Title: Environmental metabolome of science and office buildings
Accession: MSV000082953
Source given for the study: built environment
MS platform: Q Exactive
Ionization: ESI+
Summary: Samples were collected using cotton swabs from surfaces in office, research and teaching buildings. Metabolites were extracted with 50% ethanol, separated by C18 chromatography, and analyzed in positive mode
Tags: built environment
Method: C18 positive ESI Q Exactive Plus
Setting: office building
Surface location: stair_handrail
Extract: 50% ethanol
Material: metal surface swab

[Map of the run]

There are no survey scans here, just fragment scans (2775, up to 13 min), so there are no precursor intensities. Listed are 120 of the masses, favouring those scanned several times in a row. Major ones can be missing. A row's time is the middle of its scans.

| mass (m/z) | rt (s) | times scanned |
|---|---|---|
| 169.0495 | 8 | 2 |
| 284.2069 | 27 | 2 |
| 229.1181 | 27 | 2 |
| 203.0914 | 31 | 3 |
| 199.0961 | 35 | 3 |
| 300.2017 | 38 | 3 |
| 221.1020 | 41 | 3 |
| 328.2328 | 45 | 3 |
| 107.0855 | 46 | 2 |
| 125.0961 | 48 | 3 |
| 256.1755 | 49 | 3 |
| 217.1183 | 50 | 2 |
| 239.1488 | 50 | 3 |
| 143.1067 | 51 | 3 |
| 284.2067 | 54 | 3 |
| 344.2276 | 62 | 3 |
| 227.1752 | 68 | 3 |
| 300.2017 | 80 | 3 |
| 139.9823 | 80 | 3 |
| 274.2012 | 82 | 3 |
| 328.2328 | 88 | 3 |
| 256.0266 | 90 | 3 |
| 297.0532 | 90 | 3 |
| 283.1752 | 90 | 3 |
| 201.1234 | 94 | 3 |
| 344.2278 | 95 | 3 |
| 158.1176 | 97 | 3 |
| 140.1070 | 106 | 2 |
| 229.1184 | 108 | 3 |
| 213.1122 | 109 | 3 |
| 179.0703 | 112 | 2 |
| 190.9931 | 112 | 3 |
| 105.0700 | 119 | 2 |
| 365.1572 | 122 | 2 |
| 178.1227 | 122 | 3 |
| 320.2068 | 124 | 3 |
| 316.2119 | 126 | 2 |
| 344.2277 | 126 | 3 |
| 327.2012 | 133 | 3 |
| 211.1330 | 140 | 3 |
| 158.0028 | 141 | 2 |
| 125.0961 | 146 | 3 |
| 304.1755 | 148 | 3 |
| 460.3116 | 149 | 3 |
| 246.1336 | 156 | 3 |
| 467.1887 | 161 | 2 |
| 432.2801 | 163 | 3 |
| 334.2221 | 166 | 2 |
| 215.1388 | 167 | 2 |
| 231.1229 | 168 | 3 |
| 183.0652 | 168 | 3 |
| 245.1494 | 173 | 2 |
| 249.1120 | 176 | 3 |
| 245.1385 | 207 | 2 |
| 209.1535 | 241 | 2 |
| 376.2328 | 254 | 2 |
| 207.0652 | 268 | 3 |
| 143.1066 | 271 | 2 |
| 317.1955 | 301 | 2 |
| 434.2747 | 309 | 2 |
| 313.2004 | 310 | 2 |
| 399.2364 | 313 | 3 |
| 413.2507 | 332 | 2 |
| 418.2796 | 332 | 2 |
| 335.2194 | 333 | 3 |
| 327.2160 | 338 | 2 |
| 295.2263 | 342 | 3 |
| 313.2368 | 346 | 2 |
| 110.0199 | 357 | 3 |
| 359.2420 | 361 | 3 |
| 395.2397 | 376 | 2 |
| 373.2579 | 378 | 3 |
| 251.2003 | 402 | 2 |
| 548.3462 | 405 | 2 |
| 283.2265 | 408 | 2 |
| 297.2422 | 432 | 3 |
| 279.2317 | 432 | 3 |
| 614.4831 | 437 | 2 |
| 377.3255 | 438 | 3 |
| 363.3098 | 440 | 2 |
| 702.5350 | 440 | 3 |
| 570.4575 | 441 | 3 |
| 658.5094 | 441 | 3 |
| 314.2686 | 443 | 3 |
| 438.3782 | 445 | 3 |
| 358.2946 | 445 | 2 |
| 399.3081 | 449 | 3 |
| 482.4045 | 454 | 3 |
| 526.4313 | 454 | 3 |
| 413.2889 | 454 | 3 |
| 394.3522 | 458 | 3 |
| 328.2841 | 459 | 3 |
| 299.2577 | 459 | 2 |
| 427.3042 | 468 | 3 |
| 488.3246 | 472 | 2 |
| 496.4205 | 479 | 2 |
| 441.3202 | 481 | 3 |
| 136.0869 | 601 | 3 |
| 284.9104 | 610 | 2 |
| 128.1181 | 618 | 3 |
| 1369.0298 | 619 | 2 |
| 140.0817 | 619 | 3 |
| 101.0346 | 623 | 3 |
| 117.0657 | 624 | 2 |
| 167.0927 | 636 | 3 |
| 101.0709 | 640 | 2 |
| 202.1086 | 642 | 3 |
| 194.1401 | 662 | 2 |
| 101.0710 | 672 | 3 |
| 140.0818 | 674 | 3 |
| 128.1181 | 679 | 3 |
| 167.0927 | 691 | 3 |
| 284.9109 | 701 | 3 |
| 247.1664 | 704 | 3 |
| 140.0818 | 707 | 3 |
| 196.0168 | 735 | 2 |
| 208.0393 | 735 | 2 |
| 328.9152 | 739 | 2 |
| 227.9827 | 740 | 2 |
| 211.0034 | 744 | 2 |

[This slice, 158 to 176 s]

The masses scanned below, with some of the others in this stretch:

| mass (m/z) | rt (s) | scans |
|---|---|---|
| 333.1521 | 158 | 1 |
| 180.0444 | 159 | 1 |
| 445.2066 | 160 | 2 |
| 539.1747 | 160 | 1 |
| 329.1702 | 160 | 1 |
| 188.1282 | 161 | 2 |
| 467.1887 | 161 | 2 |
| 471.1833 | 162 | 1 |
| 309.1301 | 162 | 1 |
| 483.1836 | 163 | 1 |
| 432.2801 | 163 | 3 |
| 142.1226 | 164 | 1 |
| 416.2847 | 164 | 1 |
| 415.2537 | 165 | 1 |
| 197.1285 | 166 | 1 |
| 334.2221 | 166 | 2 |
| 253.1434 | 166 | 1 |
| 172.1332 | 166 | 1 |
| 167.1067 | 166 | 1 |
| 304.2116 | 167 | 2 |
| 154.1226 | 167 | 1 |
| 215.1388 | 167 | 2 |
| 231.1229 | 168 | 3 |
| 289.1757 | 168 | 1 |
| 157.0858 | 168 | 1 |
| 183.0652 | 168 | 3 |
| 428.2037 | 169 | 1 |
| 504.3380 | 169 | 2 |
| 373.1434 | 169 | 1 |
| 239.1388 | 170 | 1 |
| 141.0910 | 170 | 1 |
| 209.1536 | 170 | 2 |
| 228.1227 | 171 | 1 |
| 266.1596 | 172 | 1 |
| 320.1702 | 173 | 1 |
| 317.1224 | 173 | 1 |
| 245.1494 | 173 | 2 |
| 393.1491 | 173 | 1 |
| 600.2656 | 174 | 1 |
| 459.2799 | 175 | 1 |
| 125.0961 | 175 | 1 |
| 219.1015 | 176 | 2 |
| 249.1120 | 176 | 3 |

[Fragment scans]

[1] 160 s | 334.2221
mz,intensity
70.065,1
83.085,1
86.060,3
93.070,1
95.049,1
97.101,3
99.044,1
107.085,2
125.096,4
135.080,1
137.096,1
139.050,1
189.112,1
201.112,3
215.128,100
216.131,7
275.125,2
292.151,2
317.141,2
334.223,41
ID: Tentative formulas, best first: C16H32NO6+, score 0.75. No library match.

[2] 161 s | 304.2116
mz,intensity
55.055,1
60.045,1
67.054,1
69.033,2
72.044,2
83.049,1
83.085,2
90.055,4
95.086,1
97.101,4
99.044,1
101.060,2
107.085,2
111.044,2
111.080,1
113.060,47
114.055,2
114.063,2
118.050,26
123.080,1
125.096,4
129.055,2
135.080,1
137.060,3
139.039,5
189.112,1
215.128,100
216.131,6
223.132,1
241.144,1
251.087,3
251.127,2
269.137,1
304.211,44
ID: Ion formula probably C15H30NO5+. This scan alone may not settle the call. Estimated probability 0.74.
Fragment ions:
  113.060 = C6H9O2+
  118.050 = C4H8NO3+
  125.096 = C8H13O+
  139.039 = C7H7O3+
  215.128 = C11H19O4+
  304.211 = C15H30NO5+ precursor

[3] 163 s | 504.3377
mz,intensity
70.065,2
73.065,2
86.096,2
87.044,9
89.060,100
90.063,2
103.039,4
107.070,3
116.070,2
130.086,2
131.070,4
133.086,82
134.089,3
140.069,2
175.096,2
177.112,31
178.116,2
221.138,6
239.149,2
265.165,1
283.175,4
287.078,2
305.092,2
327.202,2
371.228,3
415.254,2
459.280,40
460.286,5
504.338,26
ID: Tentatively CCOCCOCCOCCOCCOCCOCCOCCOCCOCCOCCO (C22H46O11, [M+NH4]+). Estimated probability 0.64. Likely class: Organooxygen compounds.
Structure candidates for C22H46O11 [M+NH4]+, most likely first:
  64% CCOCCOCCOCCOCCOCCOCCOCCOCCOCCOCCO
  3% OCCOCCOCCOCCOCCCCOCCOCCOCCOCCOCCO
  33% none of these
Fragment ions:
  87.044 = C4H7O2+
  89.060 = C4H9O2+
  131.070 = C6H11O3+
  133.086 = C6H13O3+
  177.112 = C8H17O4+
  221.138 = C10H21O5+
  459.280 = C20H43O11+
  504.338 = C22H50NO11+ precursor

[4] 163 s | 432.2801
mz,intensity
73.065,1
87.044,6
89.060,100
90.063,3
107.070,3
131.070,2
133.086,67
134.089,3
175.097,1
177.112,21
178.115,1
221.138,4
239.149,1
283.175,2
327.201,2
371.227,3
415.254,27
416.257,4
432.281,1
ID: Likely Nonaethylene glycol, OCCOCCOCCOCCOCCOCCOCCOCCOCCO (C18H38O10, [M+NH4]+). Estimated probability 0.88. Likely class: Organooxygen compounds.
Structure candidates for C18H38O10 [M+NH4]+, most likely first:
  88% Nonaethylene glycol, OCCOCCOCCOCCOCCOCCOCCOCCOCCO
  12% none of these
Fragment ions:
  87.044 = C4H7O2+
  89.060 = C4H9O2+ (*CCOCCO)
  133.086 = C6H13O3+ (*CCOCCOCCO)
  177.112 = C8H17O4+ (*CCOCCOCCOCCO)
  415.254 = C18H39O10+
  432.281 = C18H42NO10+ precursor

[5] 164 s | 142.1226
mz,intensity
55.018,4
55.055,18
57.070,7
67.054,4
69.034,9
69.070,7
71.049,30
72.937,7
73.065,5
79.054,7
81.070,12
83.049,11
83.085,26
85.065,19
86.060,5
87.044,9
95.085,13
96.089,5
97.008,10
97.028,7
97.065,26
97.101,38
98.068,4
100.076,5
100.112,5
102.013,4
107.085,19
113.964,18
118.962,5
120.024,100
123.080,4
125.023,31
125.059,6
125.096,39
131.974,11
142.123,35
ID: The ion is C8H16NO+. Possibly formed in the source. Estimated probability 0.93.
Fragment ions:
  55.018 = C3H3O+
  55.055 = C4H7+
  57.070 = C4H9+
  67.054 = C5H7+
  69.034 = C4H5O+
  69.070 = C5H9+
  71.049 = C4H7O+
  73.065 = C4H9O+
  79.054 = C6H7+
  81.070 = C6H9+
  83.049 = C5H7O+
  83.085 = C6H11+
  85.065 = C5H9O+
  86.060 = C4H8NO+
  95.085 = C7H11+
  97.065 = C6H9O+
  97.101 = C7H13+
  100.076 = C5H10NO+
  100.112 = C6H14N+
  107.085 = C8H11+
  125.096 = C8H13O+
  142.123 = C8H16NO+ precursor

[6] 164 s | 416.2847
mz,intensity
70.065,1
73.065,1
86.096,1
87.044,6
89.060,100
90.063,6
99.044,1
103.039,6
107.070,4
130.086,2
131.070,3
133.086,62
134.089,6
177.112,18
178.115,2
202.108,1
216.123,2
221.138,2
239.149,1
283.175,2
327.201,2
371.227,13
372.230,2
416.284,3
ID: Ion C18H42NO9+, likely [M+NH4]+ of C18H38O9; structure open. Estimated probability 0.84. Likely class: Organooxygen compounds.
Structure candidates for C18H38O9 [M+NH4]+, most likely first:
  41% 3,6,9,12,15,18,21,24-octaoxahexacosan-1-ol, CCOCCOCCOCCOCCOCCOCCOCCOCCO
  59% none of these
Fragment ions:
  87.044 = C4H7O2+
  89.060 = C4H9O2+
  103.039 = C4H7O3+
  133.086 = C6H13O3+
  177.112 = C8H17O4+
  371.227 = C16H35O9+
  416.284 = C18H42NO9+ precursor

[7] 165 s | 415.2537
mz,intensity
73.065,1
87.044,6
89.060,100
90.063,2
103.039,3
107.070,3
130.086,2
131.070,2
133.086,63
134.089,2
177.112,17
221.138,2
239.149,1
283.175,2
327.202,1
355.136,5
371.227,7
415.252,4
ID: Elutes with scan 4, and the two masses fit one molecule, C18H38O10, as [M+NH4]+ there and [M+H]+ here. Nonaethylene glycol, C18H38O10, [M+H]+, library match (level 2). SMILES C(CO)OCCOCCOCCOCCOCCOCCOCCOCCO. (Organooxygen compounds).
Fragment ions:
  87.044 = C4H7O2+
  89.060 = C4H9O2+ (*CCOCCO)
  107.070 = C4H11O3+ (*OCCOCCO)
  131.070 = C6H11O3+
  133.086 = C6H13O3+ (*CCOCCOCCO)
  177.112 = C8H17O4+ (*CCOCCOCCOCCO)
  221.138 = C10H21O5+ (*CCOCCOCCOCCOCCO)
  239.149 = C10H23O6+ (*OCCOCCOCCOCCOCCO)
  283.175 = C12H27O7+ (*OCCOCCOCCOCCOCCOCCO)
  327.202 = C14H31O8+ (*OCCOCCOCCOCCOCCOCCOCCO)
  371.227 = C16H35O9+
  415.252 = C18H39O10+ precursor

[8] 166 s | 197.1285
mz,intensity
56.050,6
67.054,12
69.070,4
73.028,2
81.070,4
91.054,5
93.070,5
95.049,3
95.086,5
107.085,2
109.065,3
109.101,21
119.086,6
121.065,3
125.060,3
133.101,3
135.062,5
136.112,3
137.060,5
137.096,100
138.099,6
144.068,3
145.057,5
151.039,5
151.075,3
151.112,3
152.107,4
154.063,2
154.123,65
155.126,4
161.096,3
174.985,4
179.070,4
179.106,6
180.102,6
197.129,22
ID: Ion C10H17N2O2+, likely [M+H]+ of C10H16N2O2; structure open. Estimated probability 0.82.
Fragment ions:
  56.050 = C3H6N+
  67.054 = C5H7+
  69.070 = C5H9+
  91.054 = C7H7+
  93.070 = C7H9+
  95.086 = C7H11+
  109.101 = C8H13+
  119.086 = C9H11+
  137.060 = C8H9O2+
  137.096 = C9H13O+
  154.123 = C9H16NO+
  180.102 = C10H14NO2+
  197.129 = C10H17N2O2+ precursor

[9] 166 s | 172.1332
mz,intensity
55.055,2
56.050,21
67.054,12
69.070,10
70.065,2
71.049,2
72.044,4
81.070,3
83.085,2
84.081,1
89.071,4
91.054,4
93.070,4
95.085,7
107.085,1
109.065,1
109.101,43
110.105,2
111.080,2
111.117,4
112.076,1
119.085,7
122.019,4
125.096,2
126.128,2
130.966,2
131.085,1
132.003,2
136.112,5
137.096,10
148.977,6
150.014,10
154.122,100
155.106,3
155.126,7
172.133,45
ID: The ion is C9H18NO2+. Estimated probability 1.00.
Fragment ions:
  56.050 = C3H6N+
  67.054 = C5H7+
  69.070 = C5H9+
  91.054 = C7H7+
  95.085 = C7H11+
  109.101 = C8H13+
  111.117 = C8H15+
  119.085 = C9H11+
  136.112 = C9H14N+
  137.096 = C9H13O+
  154.122 = C9H16NO+
  172.133 = C9H18NO2+ precursor

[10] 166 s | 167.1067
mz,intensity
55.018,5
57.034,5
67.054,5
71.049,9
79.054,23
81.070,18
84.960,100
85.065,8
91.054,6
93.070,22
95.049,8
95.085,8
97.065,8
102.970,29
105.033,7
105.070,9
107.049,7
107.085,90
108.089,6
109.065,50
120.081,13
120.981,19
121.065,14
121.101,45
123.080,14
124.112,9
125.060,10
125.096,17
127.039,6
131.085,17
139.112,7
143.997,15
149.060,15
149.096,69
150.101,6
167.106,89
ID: Neutral losses: H2O to 149.096, C2H2O to 125.096, CH2O2 to 121.101, C2H4O2 to 107.085. Fragments with one fitting formula: 149.096 C10H13O+, 139.112 C9H15O+, 125.096 C8H13O+, 125.060 C7H9O2+, 123.080 C8H11O+, 121.101 C9H13+, 121.065 C8H9O+, 120.081 C8H10N+, 109.065 C7H9O+, 107.085 C8H11+, 107.049 C7H7O+, 105.070 C8H9+, 97.065 C6H9O+, 95.085 C7H11+, 95.049 C6H7O+, 93.070 C7H9+, 91.054 C7H7+, 85.065 C5H9O+, 81.070 C6H9+, 79.054 C6H7+, 71.049 C4H7O+, 67.054 C5H7+, 57.034 C3H5O+, 55.018 C3H3O+. No confident formula. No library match.

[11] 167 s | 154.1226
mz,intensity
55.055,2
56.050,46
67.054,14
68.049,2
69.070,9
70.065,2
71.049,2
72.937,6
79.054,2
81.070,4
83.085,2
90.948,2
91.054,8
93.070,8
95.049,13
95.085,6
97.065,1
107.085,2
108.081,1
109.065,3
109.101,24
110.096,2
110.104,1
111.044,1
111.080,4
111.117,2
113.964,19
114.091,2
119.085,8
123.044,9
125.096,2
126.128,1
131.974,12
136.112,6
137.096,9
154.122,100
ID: The ion is C9H16NO+. Estimated probability 1.00.
Fragment ions:
  55.055 = C4H7+
  56.050 = C3H6N+
  67.054 = C5H7+
  69.070 = C5H9+
  70.065 = C4H8N+
  81.070 = C6H9+
  83.085 = C6H11+
  91.054 = C7H7+
  93.070 = C7H9+
  95.049 = C6H7O+
  95.085 = C7H11+
  107.085 = C8H11+
  109.065 = C7H9O+
  109.101 = C8H13+
  110.096 = C7H12N+
  111.080 = C7H11O+
  114.091 = C6H12NO+
  119.085 = C9H11+
  125.096 = C8H13O+
  136.112 = C9H14N+
  137.096 = C9H13O+
  154.122 = C9H16NO+ precursor

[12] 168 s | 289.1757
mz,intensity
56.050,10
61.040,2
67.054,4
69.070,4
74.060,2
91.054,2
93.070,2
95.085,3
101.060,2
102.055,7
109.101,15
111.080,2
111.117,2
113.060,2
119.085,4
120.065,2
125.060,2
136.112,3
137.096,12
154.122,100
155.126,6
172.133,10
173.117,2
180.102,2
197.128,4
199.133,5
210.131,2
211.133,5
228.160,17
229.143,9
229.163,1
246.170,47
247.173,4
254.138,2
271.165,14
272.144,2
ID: Ion C13H25N2O5+, likely [M+H]+ of C13H24N2O5; structure open. Estimated probability 0.91.
Fragment ions:
  56.050 = C3H6N+
  69.070 = C5H9+
  102.055 = C4H8NO2+
  109.101 = C8H13+
  119.085 = C9H11+
  137.096 = C9H13O+
  154.122 = C9H16NO+
  172.133 = C9H18NO2+
  197.128 = C10H17N2O2+
  199.133 = C11H19O3+
  211.133 = C12H19O3+
  228.160 = C12H22NO3+
  229.143 = C12H21O4+
  246.170 = C12H24NO4+
  271.165 = C13H23N2O4+

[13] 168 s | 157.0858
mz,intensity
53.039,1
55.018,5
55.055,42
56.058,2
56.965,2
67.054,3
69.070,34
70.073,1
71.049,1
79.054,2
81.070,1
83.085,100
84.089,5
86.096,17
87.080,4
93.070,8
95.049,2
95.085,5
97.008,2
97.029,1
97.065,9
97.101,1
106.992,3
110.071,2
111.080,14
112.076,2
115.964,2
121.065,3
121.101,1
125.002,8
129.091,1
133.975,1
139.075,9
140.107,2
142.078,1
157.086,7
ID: The ion is best explained as C8H13O3+.
Fragment ions:
  55.018 = C3H3O+
  55.055 = C4H7+
  69.070 = C5H9+
  83.085 = C6H11+
  87.080 = C5H11O+
  93.070 = C7H9+
  95.085 = C7H11+
  97.065 = C6H9O+
  111.080 = C7H11O+
  139.075 = C8H11O2+
  157.086 = C8H13O3+ precursor

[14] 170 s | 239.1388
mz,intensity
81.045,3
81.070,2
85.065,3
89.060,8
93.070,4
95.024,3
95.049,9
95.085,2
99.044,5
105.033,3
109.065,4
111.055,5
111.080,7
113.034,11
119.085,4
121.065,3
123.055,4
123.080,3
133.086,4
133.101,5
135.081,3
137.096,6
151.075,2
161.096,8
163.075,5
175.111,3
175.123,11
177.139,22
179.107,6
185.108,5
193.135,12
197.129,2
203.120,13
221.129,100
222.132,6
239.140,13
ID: Ion C12H19N2O3+, likely [M+H]+ of C12H18N2O3; structure open. Estimated probability 0.92.
Structure candidates for C12H18N2O3 [M+H]+, most likely first:
  19% O=C(O)CCCCCCCC(=O)c1cnc[nH]1 (in silico)
  81% none of these
Fragment ions:
  93.070 = C7H9+
  95.049 = C6H7O+
  99.044 = C5H7O2+
  111.055 = C5H7N2O+
  111.080 = C7H11O+
  113.034 = C4H5N2O2+
  133.101 = C10H13+
  137.096 = C9H13O+
  161.096 = C11H13O+
  163.075 = C10H11O2+
  175.123 = C11H15N2+
  177.139 = C11H17N2+
  179.107 = C11H15O2+
  185.108 = C12H13N2+
  221.129 = C12H17N2O2+
  239.140 = C12H19N2O3+ precursor

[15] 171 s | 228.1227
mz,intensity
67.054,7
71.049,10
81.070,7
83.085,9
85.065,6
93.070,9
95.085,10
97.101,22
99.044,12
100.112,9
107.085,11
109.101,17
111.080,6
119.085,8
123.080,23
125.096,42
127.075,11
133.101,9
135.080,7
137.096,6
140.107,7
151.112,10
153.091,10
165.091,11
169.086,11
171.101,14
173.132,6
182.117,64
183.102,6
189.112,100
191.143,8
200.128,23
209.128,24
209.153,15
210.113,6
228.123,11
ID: The ion is C11H18NO4+. Estimated probability 0.99.
Fragment ions:
  67.054 = C5H7+
  71.049 = C4H7O+
  81.070 = C6H9+
  83.085 = C6H11+
  85.065 = C5H9O+
  93.070 = C7H9+
  95.085 = C7H11+
  97.101 = C7H13+
  99.044 = C5H7O2+
  100.112 = C6H14N+
  107.085 = C8H11+
  109.101 = C8H13+
  111.080 = C7H11O+
  119.085 = C9H11+
  123.080 = C8H11O+
  125.096 = C8H13O+
  127.075 = C7H11O2+
  133.101 = C10H13+
  135.080 = C9H11O+
  137.096 = C9H13O+
  140.107 = C8H14NO+
  151.112 = C10H15O+
  153.091 = C9H13O2+
  165.091 = C10H13O2+
  169.086 = C9H13O3+
  171.101 = C9H15O3+
  182.117 = C10H16NO2+
  183.102 = C10H15O3+
  189.112 = C9H17O4+
  200.128 = C10H18NO3+
  210.113 = C11H16NO3+
  228.123 = C11H18NO4+ precursor

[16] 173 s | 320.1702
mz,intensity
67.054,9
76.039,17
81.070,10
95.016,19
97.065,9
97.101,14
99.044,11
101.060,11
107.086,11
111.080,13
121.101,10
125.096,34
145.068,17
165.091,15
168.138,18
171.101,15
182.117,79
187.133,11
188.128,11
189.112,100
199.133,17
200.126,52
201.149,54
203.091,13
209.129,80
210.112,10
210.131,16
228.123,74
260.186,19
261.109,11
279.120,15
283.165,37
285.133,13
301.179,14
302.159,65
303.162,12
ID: Ion C14H26NO7+, likely [M+H]+ of C14H25NO7; structure open. Estimated probability 0.98. Likely class: Carboxylic acids and derivatives.
Structure candidates for C14H25NO7 [M+H]+, most likely first:
  18% O=C(O)CNC(=O)CCCCCCCC(=O)OCC(O)CO (in silico)
  82% none of these
Fragment ions:
  67.054 = C5H7+
  76.039 = C2H6NO2+
  81.070 = C6H9+
  97.065 = C6H9O+
  97.101 = C7H13+
  99.044 = C5H7O2+
  101.060 = C5H9O2+
  107.086 = C8H11+
  111.080 = C7H11O+
  121.101 = C9H13+
  125.096 = C8H13O+
  165.091 = C10H13O2+
  168.138 = C10H18NO+
  171.101 = C9H15O3+
  182.117 = C10H16NO2+
  187.133 = C10H19O3+
  188.128 = C9H18NO3+
  189.112 = C9H17O4+
  199.133 = C11H19O3+
  201.149 = C11H21O3+
  203.091 = C9H15O5+
  210.112 = C11H16NO3+
  228.123 = C11H18NO4+
  285.133 = C14H21O6+
  302.159 = C14H24NO6+

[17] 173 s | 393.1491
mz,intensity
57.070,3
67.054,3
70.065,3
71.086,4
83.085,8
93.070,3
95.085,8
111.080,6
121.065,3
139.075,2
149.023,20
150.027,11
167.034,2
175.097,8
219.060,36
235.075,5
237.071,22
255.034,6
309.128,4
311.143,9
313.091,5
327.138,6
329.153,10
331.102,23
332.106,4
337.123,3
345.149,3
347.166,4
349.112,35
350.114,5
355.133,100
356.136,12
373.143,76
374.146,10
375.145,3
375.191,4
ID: Neutral losses: HF to 373.143. Fragments with one fitting formula: 111.080 C7H11O+, 95.085 C7H11+, 83.085 C6H11+. No confident formula. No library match.

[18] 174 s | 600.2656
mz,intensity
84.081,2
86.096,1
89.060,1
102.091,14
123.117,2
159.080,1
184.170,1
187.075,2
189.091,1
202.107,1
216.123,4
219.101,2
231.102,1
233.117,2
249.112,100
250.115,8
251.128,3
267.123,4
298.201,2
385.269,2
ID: The ion is C28H42NO13+. Estimated probability 1.00. Likely class: Lignan glycosides.
Fragment ions:
  216.123 = C10H18NO4+
  249.112 = C14H17O4+
  267.123 = C14H19O5+

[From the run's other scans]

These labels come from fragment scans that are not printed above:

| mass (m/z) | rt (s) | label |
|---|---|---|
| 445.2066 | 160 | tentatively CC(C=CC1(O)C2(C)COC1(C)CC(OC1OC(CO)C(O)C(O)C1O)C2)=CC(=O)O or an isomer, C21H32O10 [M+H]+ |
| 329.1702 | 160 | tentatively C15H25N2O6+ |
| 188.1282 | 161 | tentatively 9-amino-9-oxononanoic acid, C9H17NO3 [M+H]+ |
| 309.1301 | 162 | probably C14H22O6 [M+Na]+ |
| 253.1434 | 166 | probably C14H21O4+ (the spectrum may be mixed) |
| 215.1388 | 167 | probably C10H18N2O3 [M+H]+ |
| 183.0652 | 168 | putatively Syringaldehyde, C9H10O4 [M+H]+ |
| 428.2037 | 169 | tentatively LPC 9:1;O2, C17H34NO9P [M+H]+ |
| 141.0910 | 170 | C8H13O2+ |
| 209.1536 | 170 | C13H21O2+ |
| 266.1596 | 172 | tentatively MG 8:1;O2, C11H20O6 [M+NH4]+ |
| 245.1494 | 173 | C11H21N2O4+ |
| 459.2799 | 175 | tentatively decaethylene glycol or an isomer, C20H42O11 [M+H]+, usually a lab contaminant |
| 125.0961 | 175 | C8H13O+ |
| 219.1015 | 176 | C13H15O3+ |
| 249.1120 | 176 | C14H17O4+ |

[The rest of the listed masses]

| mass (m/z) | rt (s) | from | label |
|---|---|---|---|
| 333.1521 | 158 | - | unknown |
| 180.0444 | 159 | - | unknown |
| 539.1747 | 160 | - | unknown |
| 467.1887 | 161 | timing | probably [M+Na]+ of the molecule that gives 445.2066 (C21H32O10) |
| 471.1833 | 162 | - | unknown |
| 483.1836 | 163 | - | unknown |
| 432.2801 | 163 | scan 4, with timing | probably [M+NH4]+ of the molecule that gives 415.2537 (putatively Nonaethylene glycol), usually a lab contaminant |
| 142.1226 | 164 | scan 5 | C8H16NO+ |
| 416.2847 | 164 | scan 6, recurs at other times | probably C18H38O9 [M+NH4]+ (perhaps background, or a peak's tail) |
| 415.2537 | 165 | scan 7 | putatively Nonaethylene glycol, C18H38O10 [M+H]+, usually a lab contaminant |
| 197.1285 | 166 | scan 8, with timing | probably [M+H-H2O]+ of the molecule that gives 215.1388 (C10H18N2O3) |
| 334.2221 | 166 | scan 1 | unknown |
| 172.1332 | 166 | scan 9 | C9H18NO2+ |
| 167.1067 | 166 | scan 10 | unknown |
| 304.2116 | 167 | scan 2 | tentatively C15H30NO5+ |
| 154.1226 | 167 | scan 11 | C9H16NO+ |
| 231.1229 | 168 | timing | probably [M+H-H2O]+ of the molecule that gives 266.1596 (tentatively MG 8:1;O2) |
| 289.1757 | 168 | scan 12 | probably C13H24N2O5 [M+H]+ |
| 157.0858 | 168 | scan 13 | C8H13O3+ |
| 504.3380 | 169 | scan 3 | tentatively CCOCCOCCOCCOCCOCCOCCOCCOCCOCCOCCO, C22H46O11 [M+NH4]+, usually a lab contaminant |
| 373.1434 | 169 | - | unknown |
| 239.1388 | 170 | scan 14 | probably C12H18N2O3 [M+H]+ |
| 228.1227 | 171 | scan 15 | C11H18NO4+ |
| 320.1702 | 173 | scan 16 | probably C14H25NO7 [M+H]+ |
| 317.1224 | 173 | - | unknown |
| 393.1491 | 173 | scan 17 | unknown |
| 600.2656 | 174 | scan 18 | C28H42NO13+ |

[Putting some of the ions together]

- At 160 s, 2 masses probably come from one molecule, tentatively CC(C=CC1(O)C2(C)COC1(C)CC(OC1OC(CO)C(O)C(O)C1O)C2)=CC(=O)O or an isomer (C21H32O10): 445.2066 [M+H]+ and 467.1887 [M+Na]+.
- At 165 s, 2 masses probably come from one molecule, putatively Nonaethylene glycol (C18H38O10), usually a lab contaminant: 415.2537 [M+H]+ and 432.2801 [M+NH4]+.
- At 167 s, 2 masses probably come from one molecule, C10H18N2O3: 215.1388 [M+H]+ and 197.1285 [M+H-H2O]+.
- At 172 s, 2 masses probably come from one molecule, tentatively MG 8:1;O2 (C11H20O6): 266.1596 [M+NH4]+ and 231.1229 [M+H-H2O]+.